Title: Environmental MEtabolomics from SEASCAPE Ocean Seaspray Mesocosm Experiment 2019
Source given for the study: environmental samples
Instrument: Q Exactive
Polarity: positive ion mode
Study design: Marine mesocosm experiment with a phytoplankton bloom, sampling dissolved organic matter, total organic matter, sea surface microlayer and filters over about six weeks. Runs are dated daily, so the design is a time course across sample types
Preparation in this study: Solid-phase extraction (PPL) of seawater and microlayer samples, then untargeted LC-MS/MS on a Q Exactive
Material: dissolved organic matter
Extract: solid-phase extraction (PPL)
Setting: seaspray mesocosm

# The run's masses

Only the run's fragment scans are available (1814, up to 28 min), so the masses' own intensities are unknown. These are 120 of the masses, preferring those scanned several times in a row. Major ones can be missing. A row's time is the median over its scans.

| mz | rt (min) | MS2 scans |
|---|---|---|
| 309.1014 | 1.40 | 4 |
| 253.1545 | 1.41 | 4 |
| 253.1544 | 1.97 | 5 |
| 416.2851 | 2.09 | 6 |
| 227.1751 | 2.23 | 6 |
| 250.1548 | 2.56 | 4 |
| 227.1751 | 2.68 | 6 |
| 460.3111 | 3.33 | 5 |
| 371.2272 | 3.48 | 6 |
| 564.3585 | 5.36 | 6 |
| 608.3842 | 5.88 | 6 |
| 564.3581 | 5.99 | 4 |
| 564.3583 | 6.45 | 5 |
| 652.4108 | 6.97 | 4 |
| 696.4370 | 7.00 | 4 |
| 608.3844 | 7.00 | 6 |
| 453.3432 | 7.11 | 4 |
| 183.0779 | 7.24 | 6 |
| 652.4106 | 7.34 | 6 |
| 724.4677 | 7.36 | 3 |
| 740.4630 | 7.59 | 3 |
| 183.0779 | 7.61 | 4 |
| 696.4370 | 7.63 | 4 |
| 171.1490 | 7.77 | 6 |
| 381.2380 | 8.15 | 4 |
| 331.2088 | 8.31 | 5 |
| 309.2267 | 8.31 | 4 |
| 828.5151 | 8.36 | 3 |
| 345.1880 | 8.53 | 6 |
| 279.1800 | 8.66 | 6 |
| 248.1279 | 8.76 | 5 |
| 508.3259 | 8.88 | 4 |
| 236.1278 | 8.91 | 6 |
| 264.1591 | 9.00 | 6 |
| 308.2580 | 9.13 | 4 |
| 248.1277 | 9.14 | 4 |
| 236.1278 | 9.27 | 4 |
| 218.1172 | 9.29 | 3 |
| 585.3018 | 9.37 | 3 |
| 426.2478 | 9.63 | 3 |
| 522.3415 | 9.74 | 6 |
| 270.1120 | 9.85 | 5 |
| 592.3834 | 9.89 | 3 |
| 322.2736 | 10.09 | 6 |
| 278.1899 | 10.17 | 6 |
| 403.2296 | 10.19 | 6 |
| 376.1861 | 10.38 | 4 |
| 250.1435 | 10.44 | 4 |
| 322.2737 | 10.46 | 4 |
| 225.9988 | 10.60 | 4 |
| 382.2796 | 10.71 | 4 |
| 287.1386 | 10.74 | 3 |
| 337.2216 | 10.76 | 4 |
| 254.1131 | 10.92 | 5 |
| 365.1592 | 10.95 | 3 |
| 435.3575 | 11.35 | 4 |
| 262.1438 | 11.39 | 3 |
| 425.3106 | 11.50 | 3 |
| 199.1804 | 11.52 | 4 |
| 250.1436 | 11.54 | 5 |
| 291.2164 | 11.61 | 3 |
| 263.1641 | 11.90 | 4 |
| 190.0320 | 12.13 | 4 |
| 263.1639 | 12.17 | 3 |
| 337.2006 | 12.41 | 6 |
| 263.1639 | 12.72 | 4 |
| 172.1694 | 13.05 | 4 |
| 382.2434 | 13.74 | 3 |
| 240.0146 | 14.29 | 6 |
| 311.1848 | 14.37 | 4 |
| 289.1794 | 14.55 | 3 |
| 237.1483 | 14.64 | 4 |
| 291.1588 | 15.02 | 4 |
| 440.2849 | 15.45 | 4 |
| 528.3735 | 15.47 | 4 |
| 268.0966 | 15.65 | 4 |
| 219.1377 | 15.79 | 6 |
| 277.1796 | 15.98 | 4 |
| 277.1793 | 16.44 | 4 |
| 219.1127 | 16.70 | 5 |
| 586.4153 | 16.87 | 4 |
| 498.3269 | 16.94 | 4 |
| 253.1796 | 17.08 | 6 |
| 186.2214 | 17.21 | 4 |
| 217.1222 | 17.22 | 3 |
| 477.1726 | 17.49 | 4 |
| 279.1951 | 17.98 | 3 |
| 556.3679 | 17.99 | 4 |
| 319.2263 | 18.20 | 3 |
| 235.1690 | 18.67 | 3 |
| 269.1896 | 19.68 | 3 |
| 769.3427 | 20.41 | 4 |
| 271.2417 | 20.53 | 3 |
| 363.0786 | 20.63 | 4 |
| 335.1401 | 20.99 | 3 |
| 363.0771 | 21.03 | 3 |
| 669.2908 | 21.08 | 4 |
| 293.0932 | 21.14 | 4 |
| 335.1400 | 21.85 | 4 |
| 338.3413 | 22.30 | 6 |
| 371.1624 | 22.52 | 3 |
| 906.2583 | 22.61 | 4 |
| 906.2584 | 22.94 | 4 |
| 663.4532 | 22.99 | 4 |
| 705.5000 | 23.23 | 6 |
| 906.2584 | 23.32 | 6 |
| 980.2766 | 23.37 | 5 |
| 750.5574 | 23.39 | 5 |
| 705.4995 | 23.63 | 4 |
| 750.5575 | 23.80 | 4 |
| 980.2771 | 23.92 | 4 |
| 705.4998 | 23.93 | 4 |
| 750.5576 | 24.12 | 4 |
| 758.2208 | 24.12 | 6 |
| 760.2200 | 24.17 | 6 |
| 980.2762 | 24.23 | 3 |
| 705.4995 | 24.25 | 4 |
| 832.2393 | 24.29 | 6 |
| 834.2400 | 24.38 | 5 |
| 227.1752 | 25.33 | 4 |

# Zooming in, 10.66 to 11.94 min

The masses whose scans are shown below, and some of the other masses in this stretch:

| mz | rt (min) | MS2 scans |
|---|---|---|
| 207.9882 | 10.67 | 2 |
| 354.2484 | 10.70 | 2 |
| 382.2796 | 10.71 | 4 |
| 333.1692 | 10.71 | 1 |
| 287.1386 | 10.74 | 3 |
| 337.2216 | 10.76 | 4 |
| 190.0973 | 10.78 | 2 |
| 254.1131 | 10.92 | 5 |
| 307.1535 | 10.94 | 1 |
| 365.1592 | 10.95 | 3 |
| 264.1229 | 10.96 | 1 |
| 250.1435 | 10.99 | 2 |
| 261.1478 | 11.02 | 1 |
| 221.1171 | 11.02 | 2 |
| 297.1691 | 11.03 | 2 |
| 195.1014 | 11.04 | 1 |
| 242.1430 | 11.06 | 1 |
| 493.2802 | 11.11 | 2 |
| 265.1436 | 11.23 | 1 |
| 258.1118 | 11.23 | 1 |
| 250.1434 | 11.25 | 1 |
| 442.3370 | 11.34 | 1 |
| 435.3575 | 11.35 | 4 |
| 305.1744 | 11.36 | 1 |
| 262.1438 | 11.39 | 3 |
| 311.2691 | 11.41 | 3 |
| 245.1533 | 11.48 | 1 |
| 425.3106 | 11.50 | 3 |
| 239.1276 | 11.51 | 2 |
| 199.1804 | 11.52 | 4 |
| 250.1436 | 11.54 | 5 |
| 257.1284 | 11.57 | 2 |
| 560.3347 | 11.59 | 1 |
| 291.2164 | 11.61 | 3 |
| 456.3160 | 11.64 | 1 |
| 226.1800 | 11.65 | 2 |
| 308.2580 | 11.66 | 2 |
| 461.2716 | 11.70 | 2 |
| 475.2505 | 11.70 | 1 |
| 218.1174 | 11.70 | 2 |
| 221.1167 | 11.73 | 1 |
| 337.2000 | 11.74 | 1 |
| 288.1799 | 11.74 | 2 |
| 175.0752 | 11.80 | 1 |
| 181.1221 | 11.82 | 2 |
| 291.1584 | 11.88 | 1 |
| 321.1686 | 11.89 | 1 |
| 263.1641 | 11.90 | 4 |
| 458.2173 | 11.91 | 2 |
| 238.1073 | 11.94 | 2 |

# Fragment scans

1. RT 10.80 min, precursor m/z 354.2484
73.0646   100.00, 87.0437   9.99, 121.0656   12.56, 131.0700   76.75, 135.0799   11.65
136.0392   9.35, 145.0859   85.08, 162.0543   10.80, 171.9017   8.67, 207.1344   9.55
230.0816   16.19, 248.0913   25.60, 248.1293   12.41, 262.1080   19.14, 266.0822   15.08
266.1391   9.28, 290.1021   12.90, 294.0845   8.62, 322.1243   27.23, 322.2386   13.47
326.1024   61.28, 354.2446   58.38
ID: Ranked ion formulas (unconfirmed): C16H36NO7+, score 0.32. Small ions: 145.0859 C7H13O3+, 135.0799 C9H11O+, 131.0700 C6H11O3+, 87.0437 C4H7O2+, 73.0646 C4H9O+.

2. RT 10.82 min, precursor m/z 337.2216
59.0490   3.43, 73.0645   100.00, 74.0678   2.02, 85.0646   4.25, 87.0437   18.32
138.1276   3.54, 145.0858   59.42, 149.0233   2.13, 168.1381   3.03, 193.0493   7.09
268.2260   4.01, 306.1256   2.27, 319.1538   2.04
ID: Tentative composition C16H33O7+. Estimated probability 0.51.
Fragment ions: 145.0858 = C7H13O3+ (C9H20O4 lost) | 87.0437 = C4H7O2+ | 85.0646 = C5H9O+ | 73.0645 = C4H9O+

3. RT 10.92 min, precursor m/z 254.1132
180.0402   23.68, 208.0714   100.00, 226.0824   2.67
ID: C11H16N3O4+; most likely C11H15N3O4 as [M+H]+. No structure assigned. Estimated probability 0.75.
Fragment ions: 208.0714 = C9H10N3O3+ (C2H6O lost) | 180.0402 = C7H6N3O3+ (C4H10O lost)
Possible structures for C11H15N3O4 [M+H]+ (probability): diethyl 2-[(1H-pyrazol-5-ylamino)methylidene]propanedioate, CCOC(=O)C(=CNc1ccn[nH]1)C(=O)OCC, p=0.06 | diethyl 2,6-diaminopyridine-3,5-dicarboxylate, CCOC(=O)c1cc(C(=O)OCC)c(N)nc1N, p=0.05 | not listed, p=0.89

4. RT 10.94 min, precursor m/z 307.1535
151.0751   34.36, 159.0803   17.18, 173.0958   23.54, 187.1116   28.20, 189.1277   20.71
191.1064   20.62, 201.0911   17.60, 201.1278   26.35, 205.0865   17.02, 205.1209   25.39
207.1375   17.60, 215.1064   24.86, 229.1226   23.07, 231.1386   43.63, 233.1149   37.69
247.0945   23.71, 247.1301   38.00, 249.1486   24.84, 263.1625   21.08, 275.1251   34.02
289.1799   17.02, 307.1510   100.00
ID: The ion is C17H23O5+. Estimated probability 1.00.
Fragment ions: 307.1510 = C17H23O5+ (precursor) | 249.1486 = C15H21O3+ (C2H2O2 lost) | 229.1226 = C15H17O2+ (C2H6O3 lost) | 215.1064 = C14H15O2+ (C3H8O3 lost) | 207.1375 = C13H19O2+ (C4H4O3 lost) | 205.0865 = C12H13O3+ (C5H10O2 lost) | 201.1278 = C14H17O+ (C3H6O4 lost) | 201.0911 = C13H13O2+ (C4H10O3 lost) | 191.1064 = C12H15O2+ (C5H8O3 lost) | 189.1277 = C13H17O+ (C4H6O4 lost) | 187.1116 = C13H15O+ (C4H8O4 lost) | 173.0958 = C12H13O+ (C5H10O4 lost) | 159.0803 = C11H11O+ (C6H12O4 lost) | 151.0751 = C9H11O2+ (C8H12O3 lost)

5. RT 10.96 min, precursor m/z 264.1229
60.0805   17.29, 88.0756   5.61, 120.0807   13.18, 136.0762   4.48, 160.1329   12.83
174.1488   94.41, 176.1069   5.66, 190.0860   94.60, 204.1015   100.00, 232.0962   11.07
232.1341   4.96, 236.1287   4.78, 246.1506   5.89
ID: C14H18NO4+; most likely C14H17NO4 as [M+H]+. No structure assigned. Estimated probability 0.73.
Fragment ions: 232.0962 = C13H14NO3+ (CH4O lost) | 204.1015 = C12H14NO2+ (C2H4O2 lost) | 190.0860 = C11H12NO2+ (C3H6O2 lost) | 176.1069 = C11H14NO+ (C3H4O3 lost) | 136.0762 = C8H10NO+ (C6H8O3 lost) | 120.0807 = C8H10N+ (C6H8O4 lost) | 88.0756 = C4H10NO+ (C10H8O3 lost) | 60.0805 = C3H10N+

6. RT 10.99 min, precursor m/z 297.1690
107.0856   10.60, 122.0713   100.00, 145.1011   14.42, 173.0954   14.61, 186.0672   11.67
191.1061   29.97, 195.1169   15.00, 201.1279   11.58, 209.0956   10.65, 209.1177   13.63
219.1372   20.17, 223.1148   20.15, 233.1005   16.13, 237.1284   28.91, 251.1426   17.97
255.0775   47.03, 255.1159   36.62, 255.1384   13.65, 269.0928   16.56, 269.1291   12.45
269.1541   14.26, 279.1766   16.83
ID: Tentative composition C16H25O5+. A better scan would help confirm this.

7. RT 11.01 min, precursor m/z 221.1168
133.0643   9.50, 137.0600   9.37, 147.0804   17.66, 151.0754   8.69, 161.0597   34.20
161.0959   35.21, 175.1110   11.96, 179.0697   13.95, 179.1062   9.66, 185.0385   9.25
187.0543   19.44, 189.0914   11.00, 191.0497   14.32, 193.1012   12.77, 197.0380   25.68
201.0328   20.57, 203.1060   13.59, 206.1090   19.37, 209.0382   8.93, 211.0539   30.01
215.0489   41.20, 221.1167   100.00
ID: Tentative composition C13H17O3+.

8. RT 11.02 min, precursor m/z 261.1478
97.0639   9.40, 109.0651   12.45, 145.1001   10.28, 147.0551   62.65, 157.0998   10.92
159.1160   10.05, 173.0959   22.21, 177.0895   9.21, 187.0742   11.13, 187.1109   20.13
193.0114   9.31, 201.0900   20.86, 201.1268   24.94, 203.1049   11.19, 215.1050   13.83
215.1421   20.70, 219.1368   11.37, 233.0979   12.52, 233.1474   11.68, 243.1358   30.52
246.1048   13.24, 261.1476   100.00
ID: The ion is C16H21O3+.

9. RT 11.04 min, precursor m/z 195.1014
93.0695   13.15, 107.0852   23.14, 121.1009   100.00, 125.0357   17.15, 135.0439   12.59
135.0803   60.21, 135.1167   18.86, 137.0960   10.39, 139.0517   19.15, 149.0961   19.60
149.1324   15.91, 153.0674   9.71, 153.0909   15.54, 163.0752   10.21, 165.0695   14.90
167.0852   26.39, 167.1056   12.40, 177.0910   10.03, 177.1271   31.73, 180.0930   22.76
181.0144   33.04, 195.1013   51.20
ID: C11H15O3+; most likely C11H14O3 as [M+H]+. No structure assigned. Estimated probability 0.78.
Fragment ions: 195.1013 = C11H15O3+ (precursor) | 177.0910 = C11H13O2+ (H2O lost) | 167.1056 = C10H15O2+ (CO lost) | 163.0752 = C10H11O2+ (CH4O lost) | 153.0909 = C9H13O2+ (C2H2O lost) | 149.0961 = C10H13O+ (CH2O2 lost) | 137.0960 = C9H13O+ (C2H2O2 lost) | 135.0803 = C9H11O+ (C2H4O2 lost) | 135.0439 = C8H7O2+ (C3H8O lost) | 121.1009 = C9H13+ (C2H2O3 lost) | 107.0852 = C8H11+ (C3H4O3 lost) | 93.0695 = C7H9+ (C4H6O3 lost)

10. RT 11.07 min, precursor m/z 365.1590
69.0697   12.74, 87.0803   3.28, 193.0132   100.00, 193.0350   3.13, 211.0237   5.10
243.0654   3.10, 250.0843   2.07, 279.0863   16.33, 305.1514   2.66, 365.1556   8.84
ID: Tentative composition C19H25O7+. Estimated probability 0.83.
Fragment ions: 365.1556 = C19H25O7+ (precursor) | 279.0863 = C14H15O6+ (C5H10O lost) | 211.0237 = C9H7O6+ (C10H18O lost) | 193.0132 = C9H5O5+ (C10H20O2 lost) | 69.0697 = C5H9+

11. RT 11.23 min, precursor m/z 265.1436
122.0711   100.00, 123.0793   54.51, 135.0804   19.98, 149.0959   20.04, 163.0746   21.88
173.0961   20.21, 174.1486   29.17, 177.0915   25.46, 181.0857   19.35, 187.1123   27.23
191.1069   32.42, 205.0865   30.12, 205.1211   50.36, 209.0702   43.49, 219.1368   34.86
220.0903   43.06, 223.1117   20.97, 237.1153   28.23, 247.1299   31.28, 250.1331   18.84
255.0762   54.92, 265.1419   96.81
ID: C15H21O4+; most likely C15H20O4 as [M+H]+. No structure assigned.

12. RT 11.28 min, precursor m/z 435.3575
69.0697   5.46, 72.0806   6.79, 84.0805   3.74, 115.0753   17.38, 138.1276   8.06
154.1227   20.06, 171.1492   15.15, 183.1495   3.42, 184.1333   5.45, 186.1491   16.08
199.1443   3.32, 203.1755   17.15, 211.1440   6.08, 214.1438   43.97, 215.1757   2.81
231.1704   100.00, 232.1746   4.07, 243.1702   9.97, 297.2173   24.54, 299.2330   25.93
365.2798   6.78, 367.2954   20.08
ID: Tentative composition C26H47N2O3+. Estimated probability 0.61.
Fragment ions: 367.2954 = C21H39N2O3+ (C5H8 lost) | 365.2798 = C21H37N2O3+ (C5H10 lost) | 299.2330 = C16H31N2O3+ (C10H16 lost) | 297.2173 = C16H29N2O3+ (C10H18 lost) | 243.1702 = C12H23N2O3+ (C14H24 lost) | 231.1704 = C11H23N2O3+ | 214.1438 = C11H20NO3+ | 211.1440 = C11H19N2O2+ | 203.1755 = C10H23N2O2+ | 186.1491 = C10H20NO2+ | 184.1333 = C10H18NO2+ | 171.1492 = C9H19N2O+ | 154.1227 = C9H16NO+ | 138.1276 = C9H16N+ | 115.0753 = C6H11O2+ | 72.0806 = C4H10N+ | 69.0697 = C5H9+

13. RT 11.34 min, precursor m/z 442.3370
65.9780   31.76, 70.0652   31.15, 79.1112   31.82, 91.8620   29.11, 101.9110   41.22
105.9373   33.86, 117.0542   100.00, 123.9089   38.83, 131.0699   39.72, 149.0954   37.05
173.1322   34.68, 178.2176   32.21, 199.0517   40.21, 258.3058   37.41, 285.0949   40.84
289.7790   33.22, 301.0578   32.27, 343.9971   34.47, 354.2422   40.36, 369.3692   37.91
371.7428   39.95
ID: The ion is C21H48NO8+. A better scan would help confirm this.

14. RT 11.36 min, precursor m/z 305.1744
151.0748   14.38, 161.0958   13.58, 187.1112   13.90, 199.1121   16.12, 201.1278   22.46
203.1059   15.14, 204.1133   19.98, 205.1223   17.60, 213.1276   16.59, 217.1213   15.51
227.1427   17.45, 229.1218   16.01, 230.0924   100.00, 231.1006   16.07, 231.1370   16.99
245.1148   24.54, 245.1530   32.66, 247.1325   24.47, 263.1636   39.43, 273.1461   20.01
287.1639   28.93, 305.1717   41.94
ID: C18H25O4+; most likely C18H24O4 as [M+H]+. No structure assigned. Estimated probability 0.73.
Fragment ions: 305.1717 = C18H25O4+ (precursor) | 287.1639 = C18H23O3+ (H2O lost) | 263.1636 = C16H23O3+ (C2H2O lost) | 247.1325 = C15H19O3+ (C3H6O lost) | 245.1530 = C16H21O2+ (C2H4O2 lost) | 231.1370 = C15H19O2+ (C3H6O2 lost) | 231.1006 = C14H15O3+ (C4H10O lost) | 230.0924 = C14H14O3+• | 229.1218 = C15H17O2+ (C3H8O2 lost) | 227.1427 = C16H19O+ (C2H6O3 lost) | 217.1213 = C14H17O2+ (C4H8O2 lost) | 213.1276 = C15H17O+ (C3H8O3 lost) | 205.1223 = C13H17O2+ (C5H8O2 lost) | 204.1133 = C13H16O2+• | 203.1059 = C13H15O2+ (C5H10O2 lost) | 201.1278 = C14H17O+ (C4H8O3 lost) | 199.1121 = C14H15O+ (C4H10O3 lost) | 187.1112 = C13H15O+ (C5H10O3 lost) | 161.0958 = C11H13O+ (C7H12O3 lost) | 151.0748 = C9H11O2+ (C9H14O2 lost)

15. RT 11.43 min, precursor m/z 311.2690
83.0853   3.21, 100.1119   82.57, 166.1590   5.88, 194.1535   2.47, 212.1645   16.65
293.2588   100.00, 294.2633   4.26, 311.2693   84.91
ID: [M+H]+ of C18H34N2O2; best candidate, uncertain: 1,8-diazacycloicosane-9,20-dione, O=C1CCCCCCCCCCC(=O)NCCCCCCN1. Estimated probability 0.52.
Fragment ions: 311.2693 = C18H35N2O2+ (precursor) | 293.2588 = C18H33N2O+ (H2O lost) | 212.1645 = C12H22NO2+ (C6H13N lost) | 166.1590 = C11H20N+ (C7H15NO2 lost) | 100.1119 = C6H14N+
Possible structures for C18H34N2O2 [M+H]+ (probability): 1,8-diazacycloicosane-9,20-dione, O=C1CCCCCCCCCCC(=O)NCCCCCCN1, p=0.52 | not listed, p=0.48

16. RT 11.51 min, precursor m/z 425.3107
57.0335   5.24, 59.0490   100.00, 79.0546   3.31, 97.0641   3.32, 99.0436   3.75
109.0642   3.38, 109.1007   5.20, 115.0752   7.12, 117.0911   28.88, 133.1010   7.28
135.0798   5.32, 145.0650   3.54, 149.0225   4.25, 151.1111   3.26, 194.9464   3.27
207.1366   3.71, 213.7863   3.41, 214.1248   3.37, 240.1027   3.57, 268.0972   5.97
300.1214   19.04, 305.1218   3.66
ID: [M+H]+ of C21H44O8, probably PPG (7), CC(O)COC(C)COC(C)COC(C)COC(C)COC(C)COC(C)CO. Estimated probability 0.83. Class: Organooxygen compounds.
Fragment ions: 135.0798 = C9H11O+ | 133.1010 = C10H13+ | 117.0911 = C6H13O2+ | 115.0752 = C6H11O2+ | 109.1007 = C8H13+ | 59.0490 = C3H7O+ | 57.0335 = C3H5O+
Possible structures for C21H44O8 [M+H]+ (probability): PPG (7), CC(O)COC(C)COC(C)COC(C)COC(C)COC(C)COC(C)CO, p=0.83 | not listed, p=0.17

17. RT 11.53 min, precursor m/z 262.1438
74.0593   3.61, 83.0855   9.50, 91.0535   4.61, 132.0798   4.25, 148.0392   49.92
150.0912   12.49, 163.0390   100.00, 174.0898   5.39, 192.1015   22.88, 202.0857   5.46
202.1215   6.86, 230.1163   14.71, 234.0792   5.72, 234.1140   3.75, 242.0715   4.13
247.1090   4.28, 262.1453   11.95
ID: [M+H]+ of C15H19NO3, probably methyl 2-(cyclohexylcarbamoyl)benzoate, COC(=O)c1ccccc1C(=O)NC1CCCCC1. Estimated probability 0.71. Class: Benzene and substituted derivatives.
Fragment ions: 262.1453 = C15H20NO3+ (precursor) | 230.1163 = C14H16NO2+ (CH4O lost) | 202.1215 = C13H16NO+ (piece *c1ccccc1C(=O)NC1CCCCC1) | 202.0857 = C12H12NO2+ (C3H8O lost) | 192.1015 = C11H14NO2+ (C4H6O lost) | 163.0390 = C9H7O3+ (piece *C(=O)c1ccccc1C(=O)OC) | 150.0912 = C9H12NO+ (C6H8O2 lost) | 148.0392 = C8H6NO2+ (C7H14O lost) | 132.0798 = C9H10N+ (C6H10O3 lost) | 91.0535 = C7H7+ (C8H13NO3 lost) | 83.0855 = C6H11+ (piece *C1CCCCC1)
Possible structures for C15H19NO3 [M+H]+ (probability): methyl 2-(cyclohexylcarbamoyl)benzoate, COC(=O)c1ccccc1C(=O)NC1CCCCC1, p=0.71 | not listed, p=0.29

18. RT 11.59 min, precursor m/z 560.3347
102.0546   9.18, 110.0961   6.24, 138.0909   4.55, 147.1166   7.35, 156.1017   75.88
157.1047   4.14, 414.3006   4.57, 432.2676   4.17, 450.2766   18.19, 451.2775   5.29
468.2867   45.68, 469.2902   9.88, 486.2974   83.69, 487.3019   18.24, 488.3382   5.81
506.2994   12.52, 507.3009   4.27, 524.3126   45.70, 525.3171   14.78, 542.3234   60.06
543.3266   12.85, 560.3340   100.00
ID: Mass differences fit H2O to 542.3234, 2 H2O to 524.3126. Small ions: 156.1017 C8H14NO2+, 147.1166 C11H15+, 138.0909 C8H12NO+, 110.0961 C7H12N+, 102.0546 C4H8NO2+.

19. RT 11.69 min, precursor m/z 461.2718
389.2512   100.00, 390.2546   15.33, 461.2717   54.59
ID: C21H42NaO9+; most likely C21H42O9 as [M+Na]+. No structure assigned. Estimated probability 0.78.
Fragment ions: 461.2717 = C21H42NaO9+ (precursor) | 389.2512 = C18H38NaO7+ (C3H4O2 lost)
Possible structures for C21H42O9 [M+Na]+ (probability): CC(O)COC(C)COC(C)COC(C)COC(C)COC(C)COCCC(=O)O, p=0.24 | CC(O)COC(C)COC(C)COC(C)COC(C)COC(C)COC(C)C(=O)O (in silico), p=0.11 | not listed, p=0.65

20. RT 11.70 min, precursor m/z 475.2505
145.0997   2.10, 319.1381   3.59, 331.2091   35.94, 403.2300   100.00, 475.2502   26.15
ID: C21H40NaO10+; most likely C21H40O10 as [M+Na]+. No structure assigned. Estimated probability 0.84. Class: Carboxylic acids and derivatives.
Fragment ions: 475.2502 = C21H40NaO10+ (precursor) | 403.2300 = C18H36NaO8+ (C3H4O2 lost) | 331.2091 = C15H32NaO6+ (C6H8O4 lost)

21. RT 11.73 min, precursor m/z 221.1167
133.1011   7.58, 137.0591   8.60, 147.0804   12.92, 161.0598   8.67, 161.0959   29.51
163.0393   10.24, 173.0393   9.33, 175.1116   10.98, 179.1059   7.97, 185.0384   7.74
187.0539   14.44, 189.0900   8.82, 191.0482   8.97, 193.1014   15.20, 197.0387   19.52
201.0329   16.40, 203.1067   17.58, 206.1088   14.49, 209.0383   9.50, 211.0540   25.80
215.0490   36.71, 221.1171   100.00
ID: Tentative composition C13H17O3+.

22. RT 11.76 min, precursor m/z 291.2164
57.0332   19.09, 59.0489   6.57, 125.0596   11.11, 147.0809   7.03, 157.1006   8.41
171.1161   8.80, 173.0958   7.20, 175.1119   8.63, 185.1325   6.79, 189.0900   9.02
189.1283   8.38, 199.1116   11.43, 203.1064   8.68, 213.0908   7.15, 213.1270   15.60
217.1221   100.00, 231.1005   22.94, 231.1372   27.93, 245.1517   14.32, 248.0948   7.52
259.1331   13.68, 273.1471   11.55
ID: The ion is C15H31O5+. A better scan would help confirm this.

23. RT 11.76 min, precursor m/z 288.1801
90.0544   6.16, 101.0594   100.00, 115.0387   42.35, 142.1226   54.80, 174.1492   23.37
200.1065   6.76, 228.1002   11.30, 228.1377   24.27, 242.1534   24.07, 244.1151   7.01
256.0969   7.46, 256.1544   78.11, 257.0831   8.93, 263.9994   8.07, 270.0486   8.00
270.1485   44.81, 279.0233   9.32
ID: C14H26NO5+; most likely C14H25NO5 as [M+H]+. No structure assigned. Estimated probability 0.89. Class: Fatty Acyls.
Fragment ions: 256.1544 = C13H22NO4+ (CH4O lost) | 200.1065 = C13H14NO+ | 174.1492 = C9H20NO2+ (C5H6O3 lost) | 142.1226 = C8H16NO+ (C6H10O4 lost) | 115.0387 = C5H7O3+ (C9H19NO2 lost) | 101.0594 = C5H9O2+ (C9H17NO3 lost) | 90.0544 = C3H8NO2+ (C11H18O3 lost)

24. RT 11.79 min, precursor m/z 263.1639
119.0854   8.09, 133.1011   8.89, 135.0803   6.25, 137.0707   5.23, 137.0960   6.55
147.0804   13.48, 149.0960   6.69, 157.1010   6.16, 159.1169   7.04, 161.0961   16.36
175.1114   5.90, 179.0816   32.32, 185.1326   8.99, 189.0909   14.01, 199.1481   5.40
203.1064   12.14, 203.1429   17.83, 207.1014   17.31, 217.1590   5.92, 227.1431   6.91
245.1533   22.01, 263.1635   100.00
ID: The ion is C16H23O3+. Estimated probability 1.00.
Fragment ions: 263.1635 = C16H23O3+ (precursor) | 245.1533 = C16H21O2+ (H2O lost) | 227.1431 = C16H19O+ (2 H2O lost) | 217.1590 = C15H21O+ (CH2O2 lost) | 207.1014 = C12H15O3+ (C4H8 lost) | 203.1429 = C14H19O+ (C2H4O2 lost) | 203.1064 = C13H15O2+ (C3H8O lost) | 199.1481 = C15H19+ (CH2O2 + H2O lost) | 189.0909 = C12H13O2+ (C4H10O lost) | 185.1326 = C14H17+ (C2H6O3 lost) | 175.1114 = C12H15O+ (C4H8O2 lost) | 161.0961 = C11H13O+ (C5H10O2 lost) | 159.1169 = C12H15+ (C4H8O3 lost) | 157.1010 = C12H13+ (C4H10O3 lost) | 149.0960 = C10H13O+ (C6H10O2 lost) | 147.0804 = C10H11O+ (C6H12O2 lost) | 137.0960 = C9H13O+ (C7H10O2 lost) | 135.0803 = C9H11O+ (C7H12O2 lost) | 133.1011 = C10H13+ (C6H10O3 lost) | 119.0854 = C9H11+ (C7H12O3 lost)

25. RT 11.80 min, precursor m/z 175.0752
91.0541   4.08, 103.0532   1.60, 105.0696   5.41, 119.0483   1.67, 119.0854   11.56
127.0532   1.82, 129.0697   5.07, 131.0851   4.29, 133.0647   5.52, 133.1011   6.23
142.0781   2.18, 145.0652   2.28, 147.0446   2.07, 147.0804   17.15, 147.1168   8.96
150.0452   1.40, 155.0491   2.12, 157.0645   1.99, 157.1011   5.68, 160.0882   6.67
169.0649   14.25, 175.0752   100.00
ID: The ion is C11H11O2+. Estimated probability 1.00.
Fragment ions: 175.0752 = C11H11O2+ (precursor) | 157.0645 = C11H9O+ (H2O lost) | 147.0804 = C10H11O+ (CO lost) | 147.0446 = C9H7O2+ (C2H4 lost) | 145.0652 = C10H9O+ (CH2O lost) | 133.0647 = C9H9O+ (C2H2O lost) | 131.0851 = C10H11+ (CO2 lost) | 129.0697 = C10H9+ (CH2O2 lost) | 127.0532 = C10H7+ (CH4O2 lost) | 119.0854 = C9H11+ (C2O2 lost) | 119.0483 = C8H7O+ (C3H4O lost) | 105.0696 = C8H9+ (C3H2O2 lost) | 103.0532 = C8H7+ (C3H4O2 lost) | 91.0541 = C7H7+ (C4H4O2 lost)

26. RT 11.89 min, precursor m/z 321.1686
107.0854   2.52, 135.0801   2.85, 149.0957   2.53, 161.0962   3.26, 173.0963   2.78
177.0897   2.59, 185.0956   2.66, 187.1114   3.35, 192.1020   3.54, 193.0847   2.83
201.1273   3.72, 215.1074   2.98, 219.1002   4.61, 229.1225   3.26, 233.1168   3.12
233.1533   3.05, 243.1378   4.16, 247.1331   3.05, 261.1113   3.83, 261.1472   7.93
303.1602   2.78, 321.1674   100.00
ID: Tentative composition C18H25O5+. Estimated probability 0.84.
Fragment ions: 321.1674 = C18H25O5+ (precursor) | 261.1472 = C16H21O3+ (C2H4O2 lost) | 261.1113 = C15H17O4+ (C3H8O lost) | 247.1331 = C15H19O3+ (C3H6O2 lost) | 243.1378 = C16H19O2+ (C2H6O3 lost) | 233.1533 = C15H21O2+ (C3H4O3 lost) | 233.1168 = C14H17O3+ (C4H8O2 lost) | 229.1225 = C15H17O2+ (C3H8O3 lost) | 219.1002 = C13H15O3+ (C5H10O2 lost) | 201.1273 = C14H17O+ (C4H8O4 lost) | 193.0847 = C11H13O3+ (C7H12O2 lost) | 187.1114 = C13H15O+ (C5H10O4 lost) | 185.0956 = C13H13O+ (C5H12O4 lost) | 177.0897 = C11H13O2+ (C7H12O3 lost) | 173.0963 = C12H13O+ (C6H12O4 lost) | 161.0962 = C11H13O+ (C7H12O4 lost) | 149.0957 = C10H13O+ (C8H12O4 lost) | 135.0801 = C9H11O+ (C9H14O4 lost) | 107.0854 = C8H11+

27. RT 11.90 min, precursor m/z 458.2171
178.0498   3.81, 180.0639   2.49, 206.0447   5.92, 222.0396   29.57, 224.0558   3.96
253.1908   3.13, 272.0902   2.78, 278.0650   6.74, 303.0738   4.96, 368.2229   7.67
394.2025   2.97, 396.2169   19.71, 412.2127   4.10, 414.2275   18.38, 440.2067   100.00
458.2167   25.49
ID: C25H32NO7+; most likely C25H31NO7 as [M+H]+. No structure assigned. Estimated probability 0.77.
Fragment ions: 458.2167 = C25H32NO7+ (precursor) | 440.2067 = C25H30NO6+ (H2O lost) | 414.2275 = C24H32NO5+ (CO2 lost) | 396.2169 = C24H30NO4+ (CH2O3 lost) | 278.0650 = C13H12NO6+ (C12H20O lost) | 222.0396 = C10H8NO5+ | 206.0447 = C10H8NO4+
Possible structures for C25H31NO7 [M+H]+ (probability): Thallusin, CC1(C)CCCC2(C)C1CCC1(C)OC(C(=O)O)=C(c3ccc(C(=O)O)nc3C(=O)O)CC12, p=0.34 | not listed, p=0.66

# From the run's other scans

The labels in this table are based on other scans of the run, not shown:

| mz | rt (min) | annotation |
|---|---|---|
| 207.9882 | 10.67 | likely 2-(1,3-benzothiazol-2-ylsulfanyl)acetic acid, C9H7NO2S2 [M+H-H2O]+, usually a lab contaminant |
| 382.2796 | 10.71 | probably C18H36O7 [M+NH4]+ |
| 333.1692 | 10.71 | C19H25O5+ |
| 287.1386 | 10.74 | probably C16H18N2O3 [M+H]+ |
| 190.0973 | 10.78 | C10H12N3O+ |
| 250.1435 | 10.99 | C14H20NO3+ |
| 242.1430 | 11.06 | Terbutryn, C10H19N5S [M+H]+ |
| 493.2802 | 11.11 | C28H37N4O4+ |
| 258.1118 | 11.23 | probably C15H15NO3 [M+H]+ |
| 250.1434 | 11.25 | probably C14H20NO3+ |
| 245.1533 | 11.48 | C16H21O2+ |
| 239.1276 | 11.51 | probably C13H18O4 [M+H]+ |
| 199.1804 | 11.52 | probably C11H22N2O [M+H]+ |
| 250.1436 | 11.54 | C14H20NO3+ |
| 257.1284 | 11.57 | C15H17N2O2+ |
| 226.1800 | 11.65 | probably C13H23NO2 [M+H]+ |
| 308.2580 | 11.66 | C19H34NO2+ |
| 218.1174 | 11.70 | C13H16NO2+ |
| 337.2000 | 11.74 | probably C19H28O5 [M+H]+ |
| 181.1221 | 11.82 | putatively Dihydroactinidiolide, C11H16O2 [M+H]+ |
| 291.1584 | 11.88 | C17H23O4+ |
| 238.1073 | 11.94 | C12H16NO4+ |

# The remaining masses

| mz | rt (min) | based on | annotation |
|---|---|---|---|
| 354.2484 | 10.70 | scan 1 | unknown |
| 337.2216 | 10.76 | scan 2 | tentatively C16H33O7+ |
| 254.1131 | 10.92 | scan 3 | probably C11H15N3O4 [M+H]+ |
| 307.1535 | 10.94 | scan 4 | C17H23O5+ |
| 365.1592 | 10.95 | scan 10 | tentatively C19H25O7+ |
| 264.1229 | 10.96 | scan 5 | probably C14H17NO4 [M+H]+ |
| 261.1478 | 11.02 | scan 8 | probably C16H21O3+ |
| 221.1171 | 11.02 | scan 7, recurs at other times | tentatively C13H17O3+ (perhaps background, or a peak's tail) |
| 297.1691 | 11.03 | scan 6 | tentatively C16H25O5+ |
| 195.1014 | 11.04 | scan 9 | probably C11H14O3 [M+H]+ |
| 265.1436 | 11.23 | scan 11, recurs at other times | probably C15H20O4 [M+H]+ (perhaps background, or a peak's tail) |
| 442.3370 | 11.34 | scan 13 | probably C21H48NO8+ |
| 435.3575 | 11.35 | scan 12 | tentatively C26H47N2O3+ |
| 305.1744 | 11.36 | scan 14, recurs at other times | probably C18H24O4 [M+H]+ (perhaps background, or a peak's tail) |
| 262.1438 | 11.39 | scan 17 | likely methyl 2-(cyclohexylcarbamoyl)benzoate, C15H19NO3 [M+H]+ |
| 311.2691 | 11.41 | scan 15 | tentatively 1,8-diazacycloicosane-9,20-dione, C18H34N2O2 [M+H]+, usually a lab contaminant |
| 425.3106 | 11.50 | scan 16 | likely PPG (7), C21H44O8 [M+H]+, usually a lab contaminant |
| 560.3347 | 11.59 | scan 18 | unknown |
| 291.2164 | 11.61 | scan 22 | probably C15H31O5+ |
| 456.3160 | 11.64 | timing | probably [M+NH4]+ of the molecule that gives 461.2716 (C21H42O9) |
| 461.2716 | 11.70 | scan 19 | probably C21H42O9 [M+Na]+ |
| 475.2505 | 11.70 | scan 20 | probably C21H40O10 [M+Na]+ |
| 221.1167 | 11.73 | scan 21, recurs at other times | tentatively C13H17O3+ (perhaps background, or a peak's tail) |
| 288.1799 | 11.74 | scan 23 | probably C14H25NO5 [M+H]+ |
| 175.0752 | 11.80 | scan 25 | C11H11O2+ |
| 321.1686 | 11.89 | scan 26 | tentatively C18H25O5+ |
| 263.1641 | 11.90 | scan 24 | C16H23O3+ |
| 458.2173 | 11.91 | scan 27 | probably C25H31NO7 [M+H]+ |

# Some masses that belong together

- At 11.70 min, 2 masses probably come from one molecule, C21H42O9: 461.2716 [M+Na]+ and 456.3160 [M+NH4]+.